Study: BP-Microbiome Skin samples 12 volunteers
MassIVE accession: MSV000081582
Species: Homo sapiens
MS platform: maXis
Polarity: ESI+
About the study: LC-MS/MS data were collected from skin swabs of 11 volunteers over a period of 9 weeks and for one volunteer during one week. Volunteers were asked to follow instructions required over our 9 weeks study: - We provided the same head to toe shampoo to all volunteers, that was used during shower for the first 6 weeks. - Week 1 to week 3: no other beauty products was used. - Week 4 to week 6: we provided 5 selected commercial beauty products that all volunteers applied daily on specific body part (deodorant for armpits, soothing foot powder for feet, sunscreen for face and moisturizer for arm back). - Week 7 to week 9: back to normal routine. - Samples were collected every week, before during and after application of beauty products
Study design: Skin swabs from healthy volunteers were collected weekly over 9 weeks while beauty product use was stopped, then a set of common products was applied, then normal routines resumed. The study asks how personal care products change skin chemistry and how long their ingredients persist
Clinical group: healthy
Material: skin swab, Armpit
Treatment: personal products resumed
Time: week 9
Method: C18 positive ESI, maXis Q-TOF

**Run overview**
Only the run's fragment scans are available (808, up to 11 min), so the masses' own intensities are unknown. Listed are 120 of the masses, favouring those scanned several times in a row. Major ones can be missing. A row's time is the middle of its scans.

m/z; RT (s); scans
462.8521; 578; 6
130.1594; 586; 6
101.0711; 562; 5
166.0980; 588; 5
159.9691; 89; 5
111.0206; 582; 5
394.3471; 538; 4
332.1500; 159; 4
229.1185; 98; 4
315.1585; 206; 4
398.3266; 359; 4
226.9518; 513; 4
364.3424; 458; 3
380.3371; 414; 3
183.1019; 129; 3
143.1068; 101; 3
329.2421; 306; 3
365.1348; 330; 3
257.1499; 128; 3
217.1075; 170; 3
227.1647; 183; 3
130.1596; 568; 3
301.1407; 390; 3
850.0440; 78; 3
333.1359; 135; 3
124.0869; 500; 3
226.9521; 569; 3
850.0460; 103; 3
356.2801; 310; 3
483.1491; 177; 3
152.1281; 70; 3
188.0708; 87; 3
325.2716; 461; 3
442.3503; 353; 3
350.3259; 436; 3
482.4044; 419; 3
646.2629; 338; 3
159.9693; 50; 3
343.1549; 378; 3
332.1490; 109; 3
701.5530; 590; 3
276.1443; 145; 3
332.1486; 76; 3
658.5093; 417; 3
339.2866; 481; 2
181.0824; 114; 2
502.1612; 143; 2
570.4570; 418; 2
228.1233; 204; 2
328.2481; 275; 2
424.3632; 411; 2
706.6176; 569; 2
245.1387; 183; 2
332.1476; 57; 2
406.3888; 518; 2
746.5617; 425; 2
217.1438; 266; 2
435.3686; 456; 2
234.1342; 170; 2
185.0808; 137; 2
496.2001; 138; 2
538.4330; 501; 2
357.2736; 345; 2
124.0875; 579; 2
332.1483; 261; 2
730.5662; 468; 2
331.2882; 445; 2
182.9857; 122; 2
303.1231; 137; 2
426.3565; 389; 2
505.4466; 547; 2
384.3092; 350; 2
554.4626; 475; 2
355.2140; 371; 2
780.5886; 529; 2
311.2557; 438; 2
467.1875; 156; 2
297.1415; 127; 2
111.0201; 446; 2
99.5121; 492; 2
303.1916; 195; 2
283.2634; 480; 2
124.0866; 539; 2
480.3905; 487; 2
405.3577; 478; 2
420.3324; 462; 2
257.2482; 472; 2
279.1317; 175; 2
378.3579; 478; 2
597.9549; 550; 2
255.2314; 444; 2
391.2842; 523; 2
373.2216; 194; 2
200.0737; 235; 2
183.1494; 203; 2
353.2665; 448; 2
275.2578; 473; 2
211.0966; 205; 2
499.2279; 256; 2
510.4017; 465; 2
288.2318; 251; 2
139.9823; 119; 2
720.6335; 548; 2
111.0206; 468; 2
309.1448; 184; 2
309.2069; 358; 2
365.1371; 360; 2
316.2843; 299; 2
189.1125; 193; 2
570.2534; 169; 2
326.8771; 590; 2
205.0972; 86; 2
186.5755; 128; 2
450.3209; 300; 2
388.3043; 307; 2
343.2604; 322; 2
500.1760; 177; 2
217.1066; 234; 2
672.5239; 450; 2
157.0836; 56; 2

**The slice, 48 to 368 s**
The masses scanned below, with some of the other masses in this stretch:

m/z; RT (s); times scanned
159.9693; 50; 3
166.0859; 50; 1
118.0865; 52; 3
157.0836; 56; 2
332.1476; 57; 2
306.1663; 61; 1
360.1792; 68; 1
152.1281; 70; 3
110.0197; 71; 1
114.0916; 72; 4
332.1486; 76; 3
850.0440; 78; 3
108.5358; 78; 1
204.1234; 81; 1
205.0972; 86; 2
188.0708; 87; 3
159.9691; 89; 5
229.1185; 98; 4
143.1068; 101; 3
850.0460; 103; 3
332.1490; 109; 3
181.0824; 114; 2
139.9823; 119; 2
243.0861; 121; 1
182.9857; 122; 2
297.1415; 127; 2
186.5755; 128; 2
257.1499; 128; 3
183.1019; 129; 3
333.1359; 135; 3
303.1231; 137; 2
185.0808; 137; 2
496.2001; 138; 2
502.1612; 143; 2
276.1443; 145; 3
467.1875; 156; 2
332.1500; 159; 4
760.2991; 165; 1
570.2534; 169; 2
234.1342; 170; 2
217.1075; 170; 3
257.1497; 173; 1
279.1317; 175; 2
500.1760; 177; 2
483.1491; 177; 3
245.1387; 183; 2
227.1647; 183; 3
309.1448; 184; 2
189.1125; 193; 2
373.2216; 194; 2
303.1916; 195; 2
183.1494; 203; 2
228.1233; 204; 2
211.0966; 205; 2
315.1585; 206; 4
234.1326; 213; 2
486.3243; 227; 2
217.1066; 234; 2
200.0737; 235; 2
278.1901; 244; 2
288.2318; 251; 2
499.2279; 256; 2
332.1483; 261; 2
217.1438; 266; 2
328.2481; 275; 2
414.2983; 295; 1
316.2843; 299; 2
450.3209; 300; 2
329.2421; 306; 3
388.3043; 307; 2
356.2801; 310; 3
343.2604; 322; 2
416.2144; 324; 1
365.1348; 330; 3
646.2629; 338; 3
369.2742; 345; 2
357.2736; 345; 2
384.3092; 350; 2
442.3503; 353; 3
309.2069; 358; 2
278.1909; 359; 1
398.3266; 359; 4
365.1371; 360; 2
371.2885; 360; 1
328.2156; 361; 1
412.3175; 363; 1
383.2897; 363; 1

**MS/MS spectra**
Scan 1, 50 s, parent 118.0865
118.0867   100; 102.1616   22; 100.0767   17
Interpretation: Composition C5H12NO2+; not identified further. This scan alone may not settle the call.

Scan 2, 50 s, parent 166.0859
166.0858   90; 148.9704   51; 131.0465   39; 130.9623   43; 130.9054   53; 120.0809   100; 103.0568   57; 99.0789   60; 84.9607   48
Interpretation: Likely formula C9H11NO2 ([M+H]+, ion C9H12NO2+).

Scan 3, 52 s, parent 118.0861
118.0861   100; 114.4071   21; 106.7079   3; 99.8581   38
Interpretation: Ion formula probably C5H12NO2+. This scan alone may not settle the call.

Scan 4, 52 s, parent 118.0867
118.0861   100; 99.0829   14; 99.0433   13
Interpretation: Ion formula probably C5H12NO2+.

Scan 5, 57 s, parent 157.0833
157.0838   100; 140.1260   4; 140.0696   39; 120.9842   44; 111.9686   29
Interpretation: Ion formula probably C6H14NaO3+. Another ion of the same compound would help confirm this.

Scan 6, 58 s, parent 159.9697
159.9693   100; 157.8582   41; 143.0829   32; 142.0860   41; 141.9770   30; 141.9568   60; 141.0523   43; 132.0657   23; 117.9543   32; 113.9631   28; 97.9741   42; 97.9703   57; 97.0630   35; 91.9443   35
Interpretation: Ion formula probably C4H2NO4S+. This scan alone may not settle the call. Some main peaks are unassigned, so the spectrum may be mixed.

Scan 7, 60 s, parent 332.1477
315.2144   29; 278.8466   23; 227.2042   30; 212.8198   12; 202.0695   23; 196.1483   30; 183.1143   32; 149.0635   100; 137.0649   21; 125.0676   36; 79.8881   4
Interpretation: Ion formula probably C18H22NO5+. This scan alone may not settle the call. Some main peaks are unassigned, so the spectrum may be mixed.

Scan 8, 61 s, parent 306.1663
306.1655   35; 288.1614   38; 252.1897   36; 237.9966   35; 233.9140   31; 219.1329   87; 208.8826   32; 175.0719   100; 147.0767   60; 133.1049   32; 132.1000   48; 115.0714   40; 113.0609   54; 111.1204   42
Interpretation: Composition C12H24N3O6+; not identified further. This scan alone may not settle the call.

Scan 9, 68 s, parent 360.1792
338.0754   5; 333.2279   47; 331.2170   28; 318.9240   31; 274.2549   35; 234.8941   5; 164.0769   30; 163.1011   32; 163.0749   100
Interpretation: Ion formula probably C20H26NO5+. This scan alone may not settle the call. Some main peaks are unassigned, so the spectrum may be mixed.

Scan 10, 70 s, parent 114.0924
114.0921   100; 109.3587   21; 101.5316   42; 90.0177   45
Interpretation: Ion formula probably C6H12NO+. This scan alone may not settle the call.

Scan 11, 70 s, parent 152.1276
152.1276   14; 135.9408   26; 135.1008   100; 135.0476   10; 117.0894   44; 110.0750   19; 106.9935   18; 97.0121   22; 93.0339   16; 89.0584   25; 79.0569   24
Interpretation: Ion formula probably C6H18NO3+.

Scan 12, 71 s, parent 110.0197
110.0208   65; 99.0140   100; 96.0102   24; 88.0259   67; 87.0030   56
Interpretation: Reads as inorganic or metal-containing ion. This scan alone may not settle the call. Estimated probability 0.80.

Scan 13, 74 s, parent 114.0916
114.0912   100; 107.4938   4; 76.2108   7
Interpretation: Composition C6H12NO+; not identified further. This scan alone may not settle the call.

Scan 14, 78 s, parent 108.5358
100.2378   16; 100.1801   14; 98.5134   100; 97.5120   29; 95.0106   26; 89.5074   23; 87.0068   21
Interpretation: Reads as inorganic or metal-containing ion. This scan alone may not settle the call. Estimated probability 0.63.

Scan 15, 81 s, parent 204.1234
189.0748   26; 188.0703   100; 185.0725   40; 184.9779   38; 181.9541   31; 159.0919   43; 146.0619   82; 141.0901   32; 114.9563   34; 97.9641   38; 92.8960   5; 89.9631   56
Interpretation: Ion formula probably C9H18NO4+. This spectrum alone may not be enough to confirm it. Some main peaks are unassigned, so the spectrum may be mixed.

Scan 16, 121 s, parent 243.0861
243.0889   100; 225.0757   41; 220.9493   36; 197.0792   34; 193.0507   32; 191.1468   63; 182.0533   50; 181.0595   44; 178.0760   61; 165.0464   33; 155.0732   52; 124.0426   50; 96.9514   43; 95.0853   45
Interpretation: Mass differences fit H2O to 225.0757, CH2O2 to 197.0792. Small ions: 95.0853 C7H11+.

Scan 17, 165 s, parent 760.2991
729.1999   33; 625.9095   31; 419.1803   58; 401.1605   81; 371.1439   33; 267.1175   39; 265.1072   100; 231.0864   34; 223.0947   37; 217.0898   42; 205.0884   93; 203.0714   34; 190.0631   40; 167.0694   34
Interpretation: Composition C34H50NO18+; not identified further. Estimated probability 1.00. Class: Lignan glycosides.
Annotated peaks:
- m/z 167.0694 C9H11O3+
- m/z 203.0714 C12H11O3+
- m/z 223.0947 C12H15O4+
- m/z 231.0864 C10H15O6+
- m/z 265.1072 C14H17O5+
- m/z 267.1175 C21H15+
- m/z 371.1439 C28H19O+
- m/z 401.1605 C22H25O7+

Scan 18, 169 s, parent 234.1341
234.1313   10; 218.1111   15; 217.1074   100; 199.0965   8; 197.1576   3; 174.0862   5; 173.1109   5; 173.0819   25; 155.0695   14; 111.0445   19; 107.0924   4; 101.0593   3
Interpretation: Composition C10H20NO5+; not identified further. Estimated probability 1.00.
Annotated peaks:
- m/z 111.0445 C6H7O2+
- m/z 155.0695 C8H11O3+
- m/z 173.0819 C8H13O4+ (loss of C2H7NO)
- m/z 199.0965 C10H15O4+ (loss of H2O + NH3)
- m/z 217.1074 C10H17O5+ (loss of NH3)
- m/z 234.1313 C10H20NO5+ precursor

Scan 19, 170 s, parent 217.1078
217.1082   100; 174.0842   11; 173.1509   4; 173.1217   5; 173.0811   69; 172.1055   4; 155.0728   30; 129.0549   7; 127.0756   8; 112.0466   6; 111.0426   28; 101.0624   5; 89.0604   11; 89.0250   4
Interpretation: [M+H]+ of C10H16O5; best candidate, uncertain: Lactone G (AA-DEG), O=C1CCCCC(=O)OCCOCCO1. This scan alone may not settle the call. Estimated probability 0.58.
Annotated peaks:
- m/z 89.0604 C4H9O2+
- m/z 111.0426 C6H7O2+
- m/z 127.0756 C7H11O2+ (loss of C3H6O3)
- m/z 129.0549 C6H9O3+ (loss of C4H8O2)
- m/z 173.0811 C8H13O4+ (loss of C2H4O)
- m/z 217.1082 C10H17O5+ precursor
Candidates for C10H16O5 [M+H]+, with the chance of each:
- Lactone G (AA-DEG), O=C1CCCCC(=O)OCCOCCO1 (0.58)
- something else (0.42)

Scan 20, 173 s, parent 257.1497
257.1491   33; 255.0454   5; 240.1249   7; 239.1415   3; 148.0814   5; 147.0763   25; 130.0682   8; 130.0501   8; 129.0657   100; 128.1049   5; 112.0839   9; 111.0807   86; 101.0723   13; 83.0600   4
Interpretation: Likely formula C12H20N2O4 ([M+H]+, ion C12H21N2O4+). Estimated probability 0.97. Class: Carboxylic acids and derivatives.
Annotated peaks:
- m/z 83.0600 C4H7N2+
- m/z 101.0723 C4H9N2O+
- m/z 111.0807 C7H11O+
- m/z 129.0657 C5H9N2O2+
- m/z 130.0501 C5H8NO3+
- m/z 147.0763 C5H11N2O3+
- m/z 240.1249 C12H18NO4+ (loss of NH3)
- m/z 257.1491 C12H21N2O4+ precursor

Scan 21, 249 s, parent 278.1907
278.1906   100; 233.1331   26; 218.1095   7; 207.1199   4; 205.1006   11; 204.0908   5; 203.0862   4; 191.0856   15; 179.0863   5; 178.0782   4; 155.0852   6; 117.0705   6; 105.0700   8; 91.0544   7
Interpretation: Composition C20H24N+; not identified further. Estimated probability 1.00. Class: Dibenzocycloheptenes.
Annotated peaks:
- m/z 91.0544 C7H7+
- m/z 105.0700 C8H9+
- m/z 117.0705 C9H9+
- m/z 155.0852 C12H11+
- m/z 179.0863 C14H11+ (loss of C6H13N)
- m/z 191.0856 C15H11+ (loss of C5H13N)
- m/z 205.1006 C16H13+ (loss of C4H11N)
- m/z 233.1331 C18H17+ (loss of C2H7N)
- m/z 278.1906 C20H24N+ precursor

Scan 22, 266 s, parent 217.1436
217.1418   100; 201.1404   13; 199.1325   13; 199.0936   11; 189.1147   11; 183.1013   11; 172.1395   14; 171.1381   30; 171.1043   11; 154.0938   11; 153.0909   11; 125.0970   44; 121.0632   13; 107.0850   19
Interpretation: Likely formula C11H20O4 ([M+H]+, ion C11H21O4+). Estimated probability 0.91.
Annotated peaks:
- m/z 107.0850 C8H11+
- m/z 121.0632 C8H9O+
- m/z 125.0970 C8H13O+ (loss of C3H8O3)
- m/z 153.0909 C9H13O2+
- m/z 171.1381 C10H19O2+ (loss of CH2O2)
- m/z 183.1013 C10H15O3+
- m/z 199.1325 C11H19O3+ (loss of H2O)
- m/z 217.1418 C11H21O4+ precursor
Candidates for C11H20O4 [M+H]+, with the chance of each:
- azelaic acid monoethyl ester, CCOC(=O)CCCCCCCC(=O)O (0.38)
- something else (0.62)

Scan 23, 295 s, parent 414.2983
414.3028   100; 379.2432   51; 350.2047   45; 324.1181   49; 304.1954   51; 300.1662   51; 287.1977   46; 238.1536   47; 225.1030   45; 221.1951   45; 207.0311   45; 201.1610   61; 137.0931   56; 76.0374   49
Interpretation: Ion formula probably C26H40NO3+. Possibly formed in the source. Some main peaks are unassigned, so the spectrum may be mixed.

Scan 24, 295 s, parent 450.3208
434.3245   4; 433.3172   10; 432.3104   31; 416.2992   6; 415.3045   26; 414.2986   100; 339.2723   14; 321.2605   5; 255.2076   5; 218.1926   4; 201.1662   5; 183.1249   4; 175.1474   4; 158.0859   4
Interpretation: C26H43NO5, [M+H]+: Glycoursodeoxycholic acid or an isomer (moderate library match). C(CC(=O)NCC(=O)O)C(C)C1CCC2C3C(O)CC4CC(O)CCC4(C)C3CCC12C The spectrum does not separate it from Glycohyodeoxycholic acid (CC(CCC(=O)NCC(=O)O)C1CCC2C3CC(O)C4CC(O)CCC4(C)C3CCC12C). (Steroids and steroid derivatives).
Annotated peaks:
- m/z 175.1474 C13H19+
- m/z 321.2605 C17H37O5+
- m/z 414.2986 C26H40NO3+ (loss of 2 H2O)
- m/z 432.3104 C26H42NO4+ (loss of H2O)

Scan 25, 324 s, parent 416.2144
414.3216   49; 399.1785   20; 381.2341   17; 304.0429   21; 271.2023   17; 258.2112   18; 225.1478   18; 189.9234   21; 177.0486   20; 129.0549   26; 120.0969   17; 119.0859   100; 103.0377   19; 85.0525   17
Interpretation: Ion formula probably C24H31O6+. The selected precursor is its M+1 isotope peak.

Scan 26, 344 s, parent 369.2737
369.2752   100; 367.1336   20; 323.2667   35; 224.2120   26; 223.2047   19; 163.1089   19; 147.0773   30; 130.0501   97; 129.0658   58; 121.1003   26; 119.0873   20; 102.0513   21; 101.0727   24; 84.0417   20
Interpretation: Likely formula C20H36N2O4 ([M+H]+, ion C20H37N2O4+). Estimated probability 0.91. Class: Carboxylic acids and derivatives.
Annotated peaks:
- m/z 121.1003 C9H13+
- m/z 129.0658 C5H9N2O2+
- m/z 130.0501 C5H8NO3+
- m/z 147.0773 C5H11N2O3+
- m/z 163.1089 C6H15N2O3+
- m/z 223.2047 C15H27O+
- m/z 323.2667 C19H35N2O2+ (loss of CH2O2)
- m/z 369.2752 C20H37N2O4+ precursor

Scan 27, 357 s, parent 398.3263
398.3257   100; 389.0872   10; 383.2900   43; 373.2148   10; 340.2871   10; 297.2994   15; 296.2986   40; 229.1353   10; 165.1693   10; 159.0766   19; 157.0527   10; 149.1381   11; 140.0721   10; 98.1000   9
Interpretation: Ion formula probably C23H44NO4+. This scan alone may not settle the call.

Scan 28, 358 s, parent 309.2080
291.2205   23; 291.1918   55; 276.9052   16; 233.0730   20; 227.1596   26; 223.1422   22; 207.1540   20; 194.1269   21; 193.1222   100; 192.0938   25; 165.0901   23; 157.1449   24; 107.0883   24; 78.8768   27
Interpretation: Ion formula probably C18H29O4+. This scan alone may not settle the call. Some main peaks are unassigned, so the spectrum may be mixed.

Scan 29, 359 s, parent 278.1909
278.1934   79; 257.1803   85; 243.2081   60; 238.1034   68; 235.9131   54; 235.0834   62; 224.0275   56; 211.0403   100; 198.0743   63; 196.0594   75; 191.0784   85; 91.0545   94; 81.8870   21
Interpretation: Ion formula probably C20H24N+. This scan alone may not settle the call. Some main peaks are unassigned, so the spectrum may be mixed.

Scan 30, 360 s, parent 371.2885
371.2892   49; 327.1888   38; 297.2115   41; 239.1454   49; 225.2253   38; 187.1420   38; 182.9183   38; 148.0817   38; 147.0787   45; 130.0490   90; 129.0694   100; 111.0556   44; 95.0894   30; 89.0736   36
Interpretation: Ion formula probably C20H39N2O4+. This scan alone may not settle the call. Some main peaks are unassigned, so the spectrum may be mixed.

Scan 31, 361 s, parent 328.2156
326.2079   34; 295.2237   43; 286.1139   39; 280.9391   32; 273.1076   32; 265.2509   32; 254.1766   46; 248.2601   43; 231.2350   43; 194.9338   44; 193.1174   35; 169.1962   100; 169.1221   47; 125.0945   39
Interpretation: Mass differences fit SO3 to 248.2601. Small ions: 169.1962 C12H25+.

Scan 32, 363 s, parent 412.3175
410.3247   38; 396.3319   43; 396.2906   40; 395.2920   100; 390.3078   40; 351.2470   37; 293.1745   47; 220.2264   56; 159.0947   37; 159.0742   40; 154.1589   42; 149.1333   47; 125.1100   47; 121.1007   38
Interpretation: Ion formula probably C22H42N3O4+. This scan alone may not settle the call. Some main peaks are unassigned, so the spectrum may be mixed.

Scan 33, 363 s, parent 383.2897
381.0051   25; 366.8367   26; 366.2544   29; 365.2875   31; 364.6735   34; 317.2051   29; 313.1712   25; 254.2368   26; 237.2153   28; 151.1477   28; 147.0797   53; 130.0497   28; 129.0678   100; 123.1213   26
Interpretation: Composition C21H39N2O4+; not identified further. This scan alone may not settle the call. Some main peaks are unassigned, so the spectrum may be mixed.

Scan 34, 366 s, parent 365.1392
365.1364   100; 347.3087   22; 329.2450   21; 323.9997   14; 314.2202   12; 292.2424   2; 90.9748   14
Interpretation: Ion formula probably C20H22NaO5+. Another ion of the same compound would help confirm this.

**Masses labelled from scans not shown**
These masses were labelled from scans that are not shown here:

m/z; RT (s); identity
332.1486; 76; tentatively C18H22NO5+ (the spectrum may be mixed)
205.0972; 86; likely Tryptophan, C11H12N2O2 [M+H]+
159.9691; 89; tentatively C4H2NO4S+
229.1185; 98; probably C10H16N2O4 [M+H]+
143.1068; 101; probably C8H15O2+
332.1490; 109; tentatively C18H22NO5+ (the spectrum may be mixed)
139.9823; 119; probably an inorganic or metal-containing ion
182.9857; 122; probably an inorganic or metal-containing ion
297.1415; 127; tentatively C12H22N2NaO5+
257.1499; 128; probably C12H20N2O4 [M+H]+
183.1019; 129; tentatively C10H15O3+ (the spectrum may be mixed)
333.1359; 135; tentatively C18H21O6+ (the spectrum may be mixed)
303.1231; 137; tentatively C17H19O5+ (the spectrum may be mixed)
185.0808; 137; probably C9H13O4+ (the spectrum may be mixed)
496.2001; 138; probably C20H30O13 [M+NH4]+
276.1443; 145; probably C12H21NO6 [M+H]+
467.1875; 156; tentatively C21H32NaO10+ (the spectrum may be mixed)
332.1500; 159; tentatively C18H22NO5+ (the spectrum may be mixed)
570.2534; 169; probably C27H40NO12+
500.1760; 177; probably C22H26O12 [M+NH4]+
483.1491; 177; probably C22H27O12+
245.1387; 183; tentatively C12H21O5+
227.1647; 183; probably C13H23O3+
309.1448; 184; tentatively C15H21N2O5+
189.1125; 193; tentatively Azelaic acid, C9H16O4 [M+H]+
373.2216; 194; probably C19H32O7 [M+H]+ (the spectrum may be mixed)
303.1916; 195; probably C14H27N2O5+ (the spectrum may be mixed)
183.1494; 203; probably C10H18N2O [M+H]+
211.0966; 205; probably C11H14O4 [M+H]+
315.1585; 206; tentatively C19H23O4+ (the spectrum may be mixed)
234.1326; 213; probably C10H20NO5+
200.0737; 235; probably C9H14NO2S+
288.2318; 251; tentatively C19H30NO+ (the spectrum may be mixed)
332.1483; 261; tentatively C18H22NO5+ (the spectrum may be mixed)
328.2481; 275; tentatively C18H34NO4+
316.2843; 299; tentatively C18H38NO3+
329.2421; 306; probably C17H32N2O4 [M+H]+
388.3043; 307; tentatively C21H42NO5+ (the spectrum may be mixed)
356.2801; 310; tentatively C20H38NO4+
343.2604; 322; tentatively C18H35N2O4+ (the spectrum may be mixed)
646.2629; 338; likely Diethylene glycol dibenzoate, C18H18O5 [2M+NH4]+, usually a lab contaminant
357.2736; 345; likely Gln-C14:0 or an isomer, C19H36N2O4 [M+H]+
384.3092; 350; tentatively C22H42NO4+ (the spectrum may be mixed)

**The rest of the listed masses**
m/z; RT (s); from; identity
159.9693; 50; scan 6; tentatively C4H2NO4S+ (the spectrum may be mixed)
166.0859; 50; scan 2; probably C9H11NO2 [M+H]+
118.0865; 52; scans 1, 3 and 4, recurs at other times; probably C5H12NO2+ (perhaps background, or a peak's tail)
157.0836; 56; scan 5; tentatively C6H14NaO3+
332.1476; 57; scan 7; tentatively C18H22NO5+ (the spectrum may be mixed)
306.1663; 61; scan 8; probably C12H24N3O6+
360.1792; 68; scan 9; tentatively C20H26NO5+ (the spectrum may be mixed)
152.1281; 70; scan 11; tentatively C6H18NO3+
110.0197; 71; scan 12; probably an inorganic or metal-containing ion
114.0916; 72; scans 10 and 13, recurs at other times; tentatively C6H12NO+ (perhaps background, or a peak's tail)
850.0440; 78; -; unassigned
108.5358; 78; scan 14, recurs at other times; probably an inorganic or metal-containing ion (perhaps background, or a peak's tail)
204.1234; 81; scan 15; tentatively C9H18NO4+ (the spectrum may be mixed)
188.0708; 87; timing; probably [M+H-NH3]+ of the molecule that gives 205.0972 (likely Tryptophan)
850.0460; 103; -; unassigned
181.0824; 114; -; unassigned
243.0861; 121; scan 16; unassigned
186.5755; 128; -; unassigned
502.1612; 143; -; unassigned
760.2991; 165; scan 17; C34H50NO18+
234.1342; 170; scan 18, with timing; probably [M+NH4]+ of the molecule that gives 217.1075 (tentatively Lactone G (AA-DEG)), usually a lab contaminant
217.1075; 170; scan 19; tentatively Lactone G (AA-DEG), C10H16O5 [M+H]+, usually a lab contaminant
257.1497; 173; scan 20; probably C12H20N2O4 [M+H]+
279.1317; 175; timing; probably [M+Na]+ of the molecule that gives 257.1497 (C12H20N2O4)
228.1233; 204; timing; probably [M+NH4]+ of the molecule that gives 211.0966 (C11H14O4)
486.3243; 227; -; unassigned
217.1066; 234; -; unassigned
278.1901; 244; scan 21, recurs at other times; C20H24N+ (perhaps background, or a peak's tail)
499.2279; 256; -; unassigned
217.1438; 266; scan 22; probably C11H20O4 [M+H]+
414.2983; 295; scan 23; tentatively C26H40NO3+ (the spectrum may be mixed)
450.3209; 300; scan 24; tentatively Glycoursodeoxycholic acid or an isomer, C26H43NO5 [M+H]+
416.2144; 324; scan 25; perhaps an isotope peak of C24H31O6+
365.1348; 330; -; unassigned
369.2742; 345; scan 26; probably C20H36N2O4 [M+H]+
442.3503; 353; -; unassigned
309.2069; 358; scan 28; tentatively C18H29O4+ (the spectrum may be mixed)
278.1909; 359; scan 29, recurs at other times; tentatively C20H24N+ (the spectrum may be mixed) (perhaps background, or a peak's tail)
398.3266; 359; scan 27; tentatively C23H44NO4+
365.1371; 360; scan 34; tentatively C20H22NaO5+
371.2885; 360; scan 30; tentatively C20H39N2O4+ (the spectrum may be mixed)
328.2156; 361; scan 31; unassigned
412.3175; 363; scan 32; tentatively C22H42N3O4+ (the spectrum may be mixed)
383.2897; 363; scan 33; probably C21H39N2O4+ (the spectrum may be mixed)

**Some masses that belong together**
- At 86 s, 2 masses probably come from one molecule, likely Tryptophan (C11H12N2O2): 205.0972 [M+H]+ and 188.0708 [M+H-NH3]+.
- At 170 s, 2 masses probably come from one molecule, tentatively Lactone G (AA-DEG) (C10H16O5), usually a lab contaminant: 217.1075 [M+H]+ and 234.1342 [M+NH4]+.
- At 173 s, 2 masses probably come from one molecule, C12H20N2O4: 257.1497 [M+H]+ and 279.1317 [M+Na]+.
- At 205 s, 2 masses probably come from one molecule, C11H14O4: 211.0966 [M+H]+ and 228.1233 [M+NH4]+.